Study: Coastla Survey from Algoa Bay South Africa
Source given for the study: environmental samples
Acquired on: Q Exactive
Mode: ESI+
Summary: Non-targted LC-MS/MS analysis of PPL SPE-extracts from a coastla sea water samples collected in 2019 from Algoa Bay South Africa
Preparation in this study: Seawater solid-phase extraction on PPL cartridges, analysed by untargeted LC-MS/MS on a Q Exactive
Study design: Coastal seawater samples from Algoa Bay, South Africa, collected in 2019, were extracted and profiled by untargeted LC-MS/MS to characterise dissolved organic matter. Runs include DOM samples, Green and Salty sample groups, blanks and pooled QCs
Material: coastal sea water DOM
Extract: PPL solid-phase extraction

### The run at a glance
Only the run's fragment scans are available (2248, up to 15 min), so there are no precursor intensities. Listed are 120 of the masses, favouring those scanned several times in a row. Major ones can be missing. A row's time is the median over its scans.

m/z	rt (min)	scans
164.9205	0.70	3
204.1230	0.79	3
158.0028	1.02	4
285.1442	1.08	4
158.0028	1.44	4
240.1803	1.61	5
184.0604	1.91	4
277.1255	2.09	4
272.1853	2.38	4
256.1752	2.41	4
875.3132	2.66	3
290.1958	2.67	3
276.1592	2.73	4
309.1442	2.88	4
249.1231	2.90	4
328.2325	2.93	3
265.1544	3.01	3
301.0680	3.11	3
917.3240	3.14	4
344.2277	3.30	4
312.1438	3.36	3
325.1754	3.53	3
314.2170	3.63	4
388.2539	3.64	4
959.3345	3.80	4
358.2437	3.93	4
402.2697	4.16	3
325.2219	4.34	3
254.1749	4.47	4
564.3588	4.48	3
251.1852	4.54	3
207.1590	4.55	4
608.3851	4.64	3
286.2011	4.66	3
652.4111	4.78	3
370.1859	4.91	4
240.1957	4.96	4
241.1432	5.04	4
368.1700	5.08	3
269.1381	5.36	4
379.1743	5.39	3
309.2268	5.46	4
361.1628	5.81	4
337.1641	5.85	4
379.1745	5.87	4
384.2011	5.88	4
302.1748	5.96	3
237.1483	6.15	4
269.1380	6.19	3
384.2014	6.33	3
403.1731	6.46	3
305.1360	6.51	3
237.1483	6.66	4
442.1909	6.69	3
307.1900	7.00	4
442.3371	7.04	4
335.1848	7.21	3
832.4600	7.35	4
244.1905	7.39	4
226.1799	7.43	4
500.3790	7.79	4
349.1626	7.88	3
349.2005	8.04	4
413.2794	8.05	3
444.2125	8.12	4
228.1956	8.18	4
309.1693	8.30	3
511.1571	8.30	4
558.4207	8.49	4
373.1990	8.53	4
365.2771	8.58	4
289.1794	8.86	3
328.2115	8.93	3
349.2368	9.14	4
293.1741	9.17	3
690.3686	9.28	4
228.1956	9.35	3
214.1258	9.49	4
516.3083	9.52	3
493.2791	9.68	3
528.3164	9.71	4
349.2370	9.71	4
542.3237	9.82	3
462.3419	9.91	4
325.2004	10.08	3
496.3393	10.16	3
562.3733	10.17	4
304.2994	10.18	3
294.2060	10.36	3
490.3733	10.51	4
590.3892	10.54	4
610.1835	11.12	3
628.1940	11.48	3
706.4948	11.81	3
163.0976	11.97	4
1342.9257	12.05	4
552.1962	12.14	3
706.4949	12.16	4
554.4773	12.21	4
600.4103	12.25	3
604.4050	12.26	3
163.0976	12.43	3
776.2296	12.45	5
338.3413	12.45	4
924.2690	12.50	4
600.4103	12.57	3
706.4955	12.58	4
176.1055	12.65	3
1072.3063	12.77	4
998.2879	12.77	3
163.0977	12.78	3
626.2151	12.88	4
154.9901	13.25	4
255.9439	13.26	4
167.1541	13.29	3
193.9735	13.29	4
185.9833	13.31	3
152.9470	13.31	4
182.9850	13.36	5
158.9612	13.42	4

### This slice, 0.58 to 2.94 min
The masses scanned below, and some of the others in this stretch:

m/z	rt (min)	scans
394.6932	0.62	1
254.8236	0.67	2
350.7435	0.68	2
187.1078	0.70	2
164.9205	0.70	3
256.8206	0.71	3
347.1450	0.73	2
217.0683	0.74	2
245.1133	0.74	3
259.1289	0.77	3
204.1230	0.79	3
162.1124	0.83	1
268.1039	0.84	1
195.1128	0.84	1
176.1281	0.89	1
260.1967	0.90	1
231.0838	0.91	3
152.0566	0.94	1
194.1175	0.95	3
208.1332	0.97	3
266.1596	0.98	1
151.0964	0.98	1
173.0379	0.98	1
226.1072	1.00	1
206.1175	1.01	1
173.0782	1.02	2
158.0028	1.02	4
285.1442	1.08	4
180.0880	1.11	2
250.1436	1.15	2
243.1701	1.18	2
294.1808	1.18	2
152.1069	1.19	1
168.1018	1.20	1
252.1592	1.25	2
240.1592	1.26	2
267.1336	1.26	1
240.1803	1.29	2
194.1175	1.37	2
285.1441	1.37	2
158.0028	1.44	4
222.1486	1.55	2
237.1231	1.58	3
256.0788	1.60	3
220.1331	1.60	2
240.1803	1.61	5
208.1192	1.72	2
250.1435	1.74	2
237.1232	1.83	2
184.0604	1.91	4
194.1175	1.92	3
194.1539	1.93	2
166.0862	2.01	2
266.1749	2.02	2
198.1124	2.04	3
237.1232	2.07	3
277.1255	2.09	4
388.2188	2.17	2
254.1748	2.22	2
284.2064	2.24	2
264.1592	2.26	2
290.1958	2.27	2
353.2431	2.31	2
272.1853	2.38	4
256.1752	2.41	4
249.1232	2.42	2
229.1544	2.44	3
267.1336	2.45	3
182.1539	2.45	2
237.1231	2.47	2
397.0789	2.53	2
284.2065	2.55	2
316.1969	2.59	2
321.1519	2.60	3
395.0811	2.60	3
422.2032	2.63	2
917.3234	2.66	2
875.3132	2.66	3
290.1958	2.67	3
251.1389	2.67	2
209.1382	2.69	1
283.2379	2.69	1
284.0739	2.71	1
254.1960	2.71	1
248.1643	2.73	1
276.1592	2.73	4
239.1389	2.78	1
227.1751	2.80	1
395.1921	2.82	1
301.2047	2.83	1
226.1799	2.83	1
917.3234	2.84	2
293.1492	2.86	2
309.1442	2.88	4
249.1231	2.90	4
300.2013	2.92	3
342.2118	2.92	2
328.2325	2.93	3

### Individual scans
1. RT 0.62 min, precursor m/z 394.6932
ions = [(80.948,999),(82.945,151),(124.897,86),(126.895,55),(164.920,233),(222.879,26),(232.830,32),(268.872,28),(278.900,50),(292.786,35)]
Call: Likely inorganic or metal-containing ion.

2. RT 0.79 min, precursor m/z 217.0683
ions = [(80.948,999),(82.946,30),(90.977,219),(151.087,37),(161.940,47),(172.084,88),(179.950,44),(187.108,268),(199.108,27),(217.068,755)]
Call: Likely inorganic or metal-containing ion. This scan alone may not settle the call.

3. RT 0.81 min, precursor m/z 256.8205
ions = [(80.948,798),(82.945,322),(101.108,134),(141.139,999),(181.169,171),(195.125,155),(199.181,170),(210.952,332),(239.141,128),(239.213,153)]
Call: Likely inorganic or metal-containing ion. This scan alone may not settle the call.

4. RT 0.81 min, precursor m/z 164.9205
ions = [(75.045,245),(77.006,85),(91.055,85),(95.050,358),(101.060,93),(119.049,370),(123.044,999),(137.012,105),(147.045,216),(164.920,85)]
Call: No confident formula. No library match.

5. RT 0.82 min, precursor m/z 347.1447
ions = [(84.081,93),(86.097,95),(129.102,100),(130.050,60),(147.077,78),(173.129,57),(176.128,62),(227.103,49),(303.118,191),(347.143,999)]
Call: By mass alone: 173.129 C8H17N2O2+, 147.077 C5H11N2O3+, 130.050 C5H8NO3+, 129.102 C6H13N2O+, 86.097 C5H12N+, 84.081 C5H10N+. Possible markers: 86.097 (leucine or isoleucine immonium), 84.081 (lysine or pipecolate immonium). No confident formula. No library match.

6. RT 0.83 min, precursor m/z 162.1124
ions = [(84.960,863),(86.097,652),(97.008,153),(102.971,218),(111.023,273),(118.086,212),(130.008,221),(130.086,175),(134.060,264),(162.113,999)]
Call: Tentative composition C7H16NO3+.

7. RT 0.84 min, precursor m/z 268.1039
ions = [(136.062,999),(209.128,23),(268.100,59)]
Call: Likely Adenosine, Nc1ncnc2c1ncn2C1OC(CO)C(O)C1O (C10H13N5O4, [M+H]+).
Ranked candidates for C10H13N5O4 [M+H]+:
  0.81 Adenosine, Nc1ncnc2c1ncn2C1OC(CO)C(O)C1O
  0.19 none of these
Annotated peaks:
  136.062: C5H6N5+ protonated adenine

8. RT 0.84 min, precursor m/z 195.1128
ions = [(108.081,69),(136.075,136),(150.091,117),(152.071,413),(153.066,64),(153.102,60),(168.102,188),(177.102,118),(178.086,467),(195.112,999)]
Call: The ion is C10H15N2O2+.
Annotated peaks:
  108.081: C7H10N+ loss of C3H5NO2
  150.091: C9H12NO+ loss of CH3NO
  152.071: C8H10NO2+ loss of C2H5N
  153.066: C7H9N2O2+ loss of C3H6
  153.102: C8H13N2O+ loss of C2H2O
  168.102: C9H14NO2+ loss of HCN
  177.102: C10H13N2O+ loss of H2O
  178.086: C10H12NO2+ loss of NH3
  195.112: C10H15N2O2+ precursor

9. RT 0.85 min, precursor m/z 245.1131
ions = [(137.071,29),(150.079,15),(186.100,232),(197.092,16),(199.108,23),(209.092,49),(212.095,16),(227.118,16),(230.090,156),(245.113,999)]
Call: Likely Palythine, COC1=C(NCC(=O)O)CC(O)(CO)CC1=N (C10H16N2O5, [M+H]+). Likely class: Carboxylic acids and derivatives.
Ranked candidates for C10H16N2O5 [M+H]+:
  0.78 Palythine, COC1=C(NCC(=O)O)CC(O)(CO)CC1=N
  0.22 none of these
Annotated peaks:
  137.071: C7H9N2O+ loss of C3H8O4
  197.092: C9H13N2O3+ loss of CH4O2
  199.108: C9H15N2O3+ loss of CH2O2
  209.092: C10H13N2O3+ loss of 2 H2O
  230.090: C9H14N2O5+•
  245.113: C10H17N2O5+ precursor

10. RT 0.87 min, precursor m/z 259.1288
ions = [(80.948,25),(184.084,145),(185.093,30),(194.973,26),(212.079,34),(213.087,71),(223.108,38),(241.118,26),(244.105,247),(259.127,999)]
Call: Neutral losses: H2O to 241.118, 2 H2O to 223.108, C2H6O to 213.087. Ranked ion formulas (unconfirmed): C11H19N2O5+ 0.75. The first would be C11H18N2O5 as [M+H]+. If C11H19N2O5+: fragment formulas: 241.118 C11H17N2O4+, 223.108 C11H15N2O3+, 213.087 C9H13N2O4+, 185.093 C8H13N2O3+. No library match.

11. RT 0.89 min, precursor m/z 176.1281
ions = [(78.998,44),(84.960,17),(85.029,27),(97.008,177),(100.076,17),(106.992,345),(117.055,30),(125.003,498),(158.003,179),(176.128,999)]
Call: The ion is C8H18NO3+. This scan alone may not settle the call. Some main peaks are unassigned, so the spectrum may be mixed.

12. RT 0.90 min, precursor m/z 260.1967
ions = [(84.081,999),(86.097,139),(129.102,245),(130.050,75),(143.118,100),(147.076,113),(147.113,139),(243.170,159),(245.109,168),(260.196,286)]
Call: Tentatively H-Lys-Leu-OH, CC(C)CC(NC(=O)C(N)CCCCN)C(=O)O or a related isomer (C12H25N3O3, [M+H]+). Likely class: Carboxylic acids and derivatives.
Annotated peaks:
  84.081: C5H10N+ loss of C7H16N2O3
  86.097: C5H12N+ loss of C7H14N2O3
  129.102: C6H13N2O+ loss of C6H13NO2
  130.050: C5H8NO3+ loss of C7H18N2
  143.118: C7H15N2O+ loss of C5H11NO2
  147.076: C5H11N2O3+ loss of C7H15N
  147.113: C6H15N2O2+ loss of C6H11NO
  243.170: C12H23N2O3+ loss of NH3
  260.196: C12H26N3O3+ precursor

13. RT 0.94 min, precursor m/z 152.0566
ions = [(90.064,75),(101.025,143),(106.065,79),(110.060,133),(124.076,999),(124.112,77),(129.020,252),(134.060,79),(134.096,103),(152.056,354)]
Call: Tentative composition C5H6N5O+.

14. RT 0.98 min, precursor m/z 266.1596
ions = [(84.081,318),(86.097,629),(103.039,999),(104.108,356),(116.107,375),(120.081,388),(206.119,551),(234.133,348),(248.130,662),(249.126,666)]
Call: Tentative composition C11H24NO6+. This spectrum alone may not be enough to confirm it.

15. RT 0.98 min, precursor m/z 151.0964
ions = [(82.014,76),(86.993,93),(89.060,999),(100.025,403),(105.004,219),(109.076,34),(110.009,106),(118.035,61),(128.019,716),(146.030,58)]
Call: Likely Triethylene glycol, OCCOCCOCCO (C6H14O4, [M+H]+).

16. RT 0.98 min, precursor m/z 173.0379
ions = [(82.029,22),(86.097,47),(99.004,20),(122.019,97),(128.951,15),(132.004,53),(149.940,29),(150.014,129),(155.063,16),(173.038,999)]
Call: By mass alone: 82.029 C4H4NO+. No confident formula. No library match.

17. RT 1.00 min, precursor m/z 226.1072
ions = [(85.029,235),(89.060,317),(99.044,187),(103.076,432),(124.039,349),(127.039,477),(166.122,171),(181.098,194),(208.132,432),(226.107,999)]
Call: By mass alone: 127.039 C6H7O3+, 124.039 C6H6NO2+, 103.076 C5H11O2+, 99.044 C5H7O2+, 89.060 C4H9O2+, 85.029 C4H5O2+. Possible markers: 89.060 (polyethylene glycol unit). No confident formula. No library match.

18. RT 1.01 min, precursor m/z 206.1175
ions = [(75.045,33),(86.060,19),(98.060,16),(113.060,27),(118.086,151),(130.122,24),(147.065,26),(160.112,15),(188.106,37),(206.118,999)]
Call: The ion is C12H16NO2+.
Annotated peaks:
  75.045: C3H7O2+ loss of C9H9N
  86.060: C4H8NO+ loss of C8H8O
  98.060: C5H8NO+ loss of C7H8O
  113.060: C6H9O2+ loss of C6H7N
  118.086: C5H12NO2+ loss of C7H4
  160.112: C11H14N+ loss of CH2O2
  206.118: C12H16NO2+ precursor

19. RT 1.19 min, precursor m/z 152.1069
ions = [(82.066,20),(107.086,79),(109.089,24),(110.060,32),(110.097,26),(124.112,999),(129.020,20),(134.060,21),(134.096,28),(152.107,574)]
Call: The ion is C9H14NO+.
Annotated peaks:
  107.086: C8H11+ loss of CH3NO
  124.112: C8H14N+ loss of CO
  152.107: C9H14NO+ precursor

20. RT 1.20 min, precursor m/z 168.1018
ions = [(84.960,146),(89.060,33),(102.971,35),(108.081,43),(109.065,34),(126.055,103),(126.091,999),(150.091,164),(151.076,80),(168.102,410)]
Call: C9H14NO2+; most likely C9H13NO2 as [M+H]+. No structure assigned.
Annotated peaks:
  108.081: C7H10N+ loss of C2H4O2
  126.055: C6H8NO2+ loss of C3H6
  126.091: C7H12NO+ loss of C2H2O
  150.091: C9H12NO+ loss of H2O
  151.076: C9H11O2+ loss of NH3
  168.102: C9H14NO2+ precursor

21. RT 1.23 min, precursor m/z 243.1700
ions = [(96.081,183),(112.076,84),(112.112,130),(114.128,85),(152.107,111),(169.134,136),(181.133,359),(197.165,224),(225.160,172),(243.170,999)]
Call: The ion is C12H23N2O3+.
Annotated peaks:
  96.081: C6H10N+ loss of C6H13NO3
  112.076: C6H10NO+ loss of C6H13NO2
  112.112: C7H14N+ loss of C5H9NO3
  114.128: C7H16N+ loss of C5H7NO3
  152.107: C9H14NO+ loss of C3H9NO2
  169.134: C9H17N2O+ loss of C3H6O2
  181.133: C10H17N2O+ loss of C2H6O2
  197.165: C11H21N2O+ loss of CH2O2
  225.160: C12H21N2O2+ loss of H2O
  243.170: C12H23N2O3+ precursor

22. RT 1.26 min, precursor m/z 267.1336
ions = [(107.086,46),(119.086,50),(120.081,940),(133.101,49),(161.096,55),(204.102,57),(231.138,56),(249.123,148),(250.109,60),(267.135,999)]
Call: C13H19N2O4+; most likely C13H18N2O4 as [M+H]+. No structure assigned. Likely class: Carboxylic acids and derivatives.
Annotated peaks:
  107.086: C8H11+ loss of C5H8N2O4
  119.086: C9H11+ loss of C4H8N2O4
  120.081: C8H10N+ loss of C5H9NO4
  133.101: C10H13+ loss of C3H6N2O4
  161.096: C11H13O+ loss of C2H6N2O3
  204.102: C12H14NO2+ loss of CH5NO2
  249.123: C13H17N2O3+ loss of H2O
  267.135: C13H19N2O4+ precursor

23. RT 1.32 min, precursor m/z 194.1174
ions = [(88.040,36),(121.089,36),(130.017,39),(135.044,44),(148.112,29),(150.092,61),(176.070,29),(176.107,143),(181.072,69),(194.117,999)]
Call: The ion is C11H16NO2+.
Annotated peaks:
  88.040: C3H6NO2+ loss of C8H10
  121.089: C8H11N+•
  135.044: C8H7O2+ loss of C3H9N
  148.112: C10H14N+ loss of CH2O2
  150.092: C9H12NO+ loss of C2H4O
  176.107: C11H14NO+ loss of H2O
  194.117: C11H16NO2+ precursor

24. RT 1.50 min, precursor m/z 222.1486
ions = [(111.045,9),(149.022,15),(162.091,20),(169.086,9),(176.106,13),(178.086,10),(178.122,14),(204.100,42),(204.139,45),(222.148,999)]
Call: The ion is C13H20NO2+.
Annotated peaks:
  111.045: C6H7O2+ loss of C7H13N
  162.091: C10H12NO+ loss of C3H8O
  178.086: C10H12NO2+ loss of C3H8
  204.139: C13H18NO+ loss of H2O
  222.148: C13H20NO2+ precursor

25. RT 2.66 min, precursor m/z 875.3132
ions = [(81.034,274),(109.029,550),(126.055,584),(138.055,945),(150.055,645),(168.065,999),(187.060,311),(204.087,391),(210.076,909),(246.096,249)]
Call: Tentative composition C34H55N2O24+. Likely class: Organooxygen compounds.
Annotated peaks:
  81.034: C5H5O+
  109.029: C6H5O2+
  126.055: C6H8NO2+
  138.055: C7H8NO2+
  150.055: C8H8NO2+
  168.065: C8H10NO3+
  187.060: C8H11O5+
  204.087: C8H14NO5+
  210.076: C10H12NO4+

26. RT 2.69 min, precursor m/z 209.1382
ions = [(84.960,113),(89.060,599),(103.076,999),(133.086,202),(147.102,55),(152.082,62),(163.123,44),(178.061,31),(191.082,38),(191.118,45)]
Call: Likely COCCOCCOCCOCCO (C9H20O5, [M+H]+). Likely class: Organooxygen compounds.
Ranked candidates for C9H20O5 [M+H]+:
  0.80 COCCOCCOCCOCCO
  0.20 none of these
Annotated peaks:
  89.060: C4H9O2+ loss of C5H12O3
  103.076: C5H11O2+ (piece *CCOCCOC)
  133.086: C6H13O3+ loss of C3H8O2
  147.102: C7H15O3+ (piece *CCOCCOCCOC)

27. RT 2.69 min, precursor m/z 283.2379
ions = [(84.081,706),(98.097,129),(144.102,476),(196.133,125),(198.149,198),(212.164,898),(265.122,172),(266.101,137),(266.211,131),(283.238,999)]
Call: Tentative composition C16H31N2O2+.
Annotated peaks:
  84.081: C5H10N+ loss of C11H21NO2
  98.097: C6H12N+ loss of C10H19NO2
  144.102: C7H14NO2+ loss of C9H17N
  196.133: C11H18NO2+ loss of C5H13N
  198.149: C11H20NO2+ loss of C5H11N
  212.164: C12H22NO2+ loss of C4H9N
  283.238: C16H31N2O2+ precursor

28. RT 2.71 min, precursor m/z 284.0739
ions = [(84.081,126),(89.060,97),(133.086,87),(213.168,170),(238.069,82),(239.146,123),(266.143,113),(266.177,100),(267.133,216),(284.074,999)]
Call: Neutral losses: CH2O2 to 238.069. By mass alone: 133.086 C6H13O3+, 89.060 C4H9O2+, 84.081 C5H10N+. Possible markers: 133.086 (polyethylene glycol unit), 89.060 (polyethylene glycol unit), 84.081 (lysine or pipecolate immonium). No confident formula. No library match.

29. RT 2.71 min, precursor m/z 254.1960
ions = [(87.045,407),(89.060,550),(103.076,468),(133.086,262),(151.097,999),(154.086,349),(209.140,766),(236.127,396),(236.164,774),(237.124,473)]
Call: C11H28NO5+; most likely C11H24O5 as [M+NH4]+. No structure assigned.

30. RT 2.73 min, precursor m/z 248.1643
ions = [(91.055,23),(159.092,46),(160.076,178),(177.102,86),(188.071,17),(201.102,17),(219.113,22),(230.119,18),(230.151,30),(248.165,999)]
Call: Tentative composition C15H22NO2+.
Annotated peaks:
  91.055: C7H7+ loss of C8H15NO2
  160.076: C10H10NO+ loss of C5H12O
  248.165: C15H22NO2+ precursor

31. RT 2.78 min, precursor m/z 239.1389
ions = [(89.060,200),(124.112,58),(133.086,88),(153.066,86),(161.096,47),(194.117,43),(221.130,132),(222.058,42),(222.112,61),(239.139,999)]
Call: C12H19N2O3+; most likely C12H18N2O3 as [M+H]+. No structure assigned.
Ranked candidates for C12H18N2O3 [M+H]+:
  0.44 Secobarbital, C=CCC1(C(C)CCC)C(O)=NC(=O)N=C1O
  0.20 Flutimide, CC(C)C=C1N=C(CC(C)C)C(=O)N(O)C1=O
  0.36 none of these
Annotated peaks:
  124.112: C8H14N+ loss of C4H5NO3
  153.066: C7H9N2O2+ loss of C5H10O
  161.096: C11H13O+ loss of CH6N2O2
  194.117: C11H16NO2+ loss of CH3NO
  222.112: C12H16NO3+ loss of NH3
  239.139: C12H19N2O3+ precursor

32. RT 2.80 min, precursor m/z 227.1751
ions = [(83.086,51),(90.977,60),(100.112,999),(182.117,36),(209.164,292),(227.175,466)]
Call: Tentatively 1,8-diazacyclotetradecane-2,7-dione, O=C1CCCCC(=O)NCCCCCCN1 (C12H22N2O2, [M+H]+).
Ranked candidates for C12H22N2O2 [M+H]+:
  0.64 1,8-diazacyclotetradecane-2,7-dione, O=C1CCCCC(=O)NCCCCCCN1
  0.36 none of these
Annotated peaks:
  83.086: C6H11+ loss of C6H12N2O2
  100.112: C6H14N+ loss of C6H9NO2
  227.175: C12H23N2O2+ precursor

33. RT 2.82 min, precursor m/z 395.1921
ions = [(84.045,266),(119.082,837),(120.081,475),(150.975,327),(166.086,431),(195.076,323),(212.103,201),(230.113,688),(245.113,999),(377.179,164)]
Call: C18H27N4O6+; most likely C18H26N4O6 as [M+H]+. No structure assigned. Likely class: Polypeptides.
Ranked candidates for C18H26N4O6 [M+H]+:
  0.48 Thr-Gln-Phe, CC(O)C(N)C(=O)NC(CCC(N)=O)C(=O)NC(Cc1ccccc1)C(=O)O
  0.52 none of these
Annotated peaks:
  84.045: C4H6NO+
  119.082: C4H11N2O2+
  120.081: C8H10N+
  166.086: C9H12NO2+
  195.076: C9H11N2O3+
  212.103: C9H14N3O3+ loss of C9H13NO3
  230.113: C9H16N3O4+ loss of C9H11NO2
  245.113: C10H17N2O5+ loss of C8H10N2O

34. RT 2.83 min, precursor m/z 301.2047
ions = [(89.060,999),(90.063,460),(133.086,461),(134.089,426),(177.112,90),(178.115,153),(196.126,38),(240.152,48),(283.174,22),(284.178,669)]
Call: The ion is C12H30NO7+. What was isolated is the M+1 isotope of that ion.

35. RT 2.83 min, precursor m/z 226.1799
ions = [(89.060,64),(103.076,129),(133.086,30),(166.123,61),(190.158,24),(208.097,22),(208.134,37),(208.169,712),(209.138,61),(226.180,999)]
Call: C13H24NO2+; most likely C13H23NO2 as [M+H]+. No structure assigned.
Annotated peaks:
  103.076: C5H11O2+ loss of C8H13N
  166.123: C10H16NO+ loss of C3H8O
  208.169: C13H22NO+ loss of H2O
  226.180: C13H24NO2+ precursor

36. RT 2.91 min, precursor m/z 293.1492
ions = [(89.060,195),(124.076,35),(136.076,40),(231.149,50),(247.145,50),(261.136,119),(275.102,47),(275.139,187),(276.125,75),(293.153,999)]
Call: Neutral losses: H2O to 275.139, CH2O2 to 247.145. By mass alone: 136.076 C8H10NO+, 124.076 C7H10NO+, 89.060 C4H9O2+. Possible markers: 136.076 (tyrosine immonium), 89.060 (polyethylene glycol unit). No confident formula. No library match.

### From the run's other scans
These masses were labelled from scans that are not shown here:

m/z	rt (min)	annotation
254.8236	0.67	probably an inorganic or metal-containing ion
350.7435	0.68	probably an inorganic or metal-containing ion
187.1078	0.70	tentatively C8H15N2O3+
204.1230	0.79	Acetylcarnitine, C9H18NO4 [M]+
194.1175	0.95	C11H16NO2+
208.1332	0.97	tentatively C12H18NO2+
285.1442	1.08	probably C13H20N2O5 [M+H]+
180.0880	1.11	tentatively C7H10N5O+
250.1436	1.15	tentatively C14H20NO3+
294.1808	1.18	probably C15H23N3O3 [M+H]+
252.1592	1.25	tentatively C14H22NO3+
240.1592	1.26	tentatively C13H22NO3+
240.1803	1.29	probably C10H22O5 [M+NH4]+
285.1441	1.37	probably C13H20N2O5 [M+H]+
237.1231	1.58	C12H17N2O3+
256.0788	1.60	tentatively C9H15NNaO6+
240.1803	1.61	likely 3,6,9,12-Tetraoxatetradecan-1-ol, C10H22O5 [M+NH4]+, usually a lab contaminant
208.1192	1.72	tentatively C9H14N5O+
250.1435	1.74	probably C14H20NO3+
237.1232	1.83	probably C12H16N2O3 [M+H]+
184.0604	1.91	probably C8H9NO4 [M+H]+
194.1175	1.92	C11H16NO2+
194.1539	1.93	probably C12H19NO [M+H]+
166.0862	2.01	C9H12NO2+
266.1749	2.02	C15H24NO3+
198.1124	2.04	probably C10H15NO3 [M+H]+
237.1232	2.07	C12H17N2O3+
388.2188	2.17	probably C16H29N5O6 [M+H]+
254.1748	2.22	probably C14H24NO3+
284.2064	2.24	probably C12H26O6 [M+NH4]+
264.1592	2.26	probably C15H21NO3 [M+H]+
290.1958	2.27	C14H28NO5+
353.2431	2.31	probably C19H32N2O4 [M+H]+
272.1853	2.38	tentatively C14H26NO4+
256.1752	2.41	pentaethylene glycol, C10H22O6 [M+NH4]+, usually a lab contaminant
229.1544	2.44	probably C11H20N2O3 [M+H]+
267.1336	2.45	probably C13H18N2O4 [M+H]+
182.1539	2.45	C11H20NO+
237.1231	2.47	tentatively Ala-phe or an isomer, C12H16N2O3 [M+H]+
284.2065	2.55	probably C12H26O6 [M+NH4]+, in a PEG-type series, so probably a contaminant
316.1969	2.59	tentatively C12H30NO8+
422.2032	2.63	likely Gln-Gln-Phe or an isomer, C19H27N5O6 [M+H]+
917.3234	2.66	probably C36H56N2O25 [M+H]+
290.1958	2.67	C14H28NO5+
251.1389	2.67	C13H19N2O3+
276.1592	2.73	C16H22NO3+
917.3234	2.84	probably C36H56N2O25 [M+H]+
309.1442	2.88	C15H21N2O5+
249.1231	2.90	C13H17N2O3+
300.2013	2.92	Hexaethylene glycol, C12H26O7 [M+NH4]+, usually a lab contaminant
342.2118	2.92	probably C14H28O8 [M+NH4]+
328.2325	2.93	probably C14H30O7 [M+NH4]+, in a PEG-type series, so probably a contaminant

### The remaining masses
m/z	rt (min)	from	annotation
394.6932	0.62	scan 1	probably an inorganic or metal-containing ion
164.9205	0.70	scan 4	no label
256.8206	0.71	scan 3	probably an inorganic or metal-containing ion
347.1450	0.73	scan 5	no label
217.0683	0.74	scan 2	probably an inorganic or metal-containing ion
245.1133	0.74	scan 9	likely Palythine, C10H16N2O5 [M+H]+
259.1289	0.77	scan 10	no label
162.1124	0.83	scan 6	tentatively C7H16NO3+
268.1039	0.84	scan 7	likely Adenosine, C10H13N5O4 [M+H]+
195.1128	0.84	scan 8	C10H15N2O2+
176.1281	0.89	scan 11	probably C8H18NO3+ (the spectrum may be mixed)
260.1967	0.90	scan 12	tentatively H-Lys-Leu-OH or an isomer, C12H25N3O3 [M+H]+
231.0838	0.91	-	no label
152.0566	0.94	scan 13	tentatively C5H6N5O+
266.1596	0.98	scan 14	tentatively C11H24NO6+
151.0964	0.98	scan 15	likely Triethylene glycol, C6H14O4 [M+H]+, usually a lab contaminant
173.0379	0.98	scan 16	no label
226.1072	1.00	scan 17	no label
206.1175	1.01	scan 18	C12H16NO2+
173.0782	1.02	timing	probably [M+Na]+ of the molecule that gives 151.0964 (likely Triethylene glycol), usually a lab contaminant
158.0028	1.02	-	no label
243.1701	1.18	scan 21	C12H23N2O3+
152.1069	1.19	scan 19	C9H14NO+
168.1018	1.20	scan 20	probably C9H13NO2 [M+H]+
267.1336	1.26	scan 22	probably C13H18N2O4 [M+H]+
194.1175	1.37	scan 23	C11H16NO2+
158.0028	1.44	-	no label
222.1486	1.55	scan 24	C13H20NO2+
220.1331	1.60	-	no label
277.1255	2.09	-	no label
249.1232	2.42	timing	probably [M+H-H2O]+ of the molecule that gives 267.1336 (C13H18N2O4)
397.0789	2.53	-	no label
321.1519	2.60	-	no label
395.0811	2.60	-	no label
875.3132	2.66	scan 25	tentatively C34H55N2O24+
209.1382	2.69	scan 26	likely COCCOCCOCCOCCO, C9H20O5 [M+H]+, usually a lab contaminant
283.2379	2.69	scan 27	tentatively C16H31N2O2+
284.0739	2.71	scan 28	no label
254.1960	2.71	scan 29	probably C11H24O5 [M+NH4]+
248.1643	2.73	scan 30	tentatively C15H22NO2+
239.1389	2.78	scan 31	probably C12H18N2O3 [M+H]+
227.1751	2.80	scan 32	tentatively 1,8-diazacyclotetradecane-2,7-dione, C12H22N2O2 [M+H]+, usually a lab contaminant
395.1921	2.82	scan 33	probably C18H26N4O6 [M+H]+
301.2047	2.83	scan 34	perhaps an isotope peak of C12H30NO7+
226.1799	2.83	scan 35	probably C13H23NO2 [M+H]+
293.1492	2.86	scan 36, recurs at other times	no label (perhaps background, or a peak's tail)

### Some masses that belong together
- At 0.98 min, 2 masses probably come from one molecule, likely Triethylene glycol (C6H14O4), usually a lab contaminant: 151.0964 [M+H]+ and 173.0782 [M+Na]+.
- At 2.45 min, 2 masses probably come from one molecule, C13H18N2O4: 267.1336 [M+H]+ and 249.1232 [M+H-H2O]+.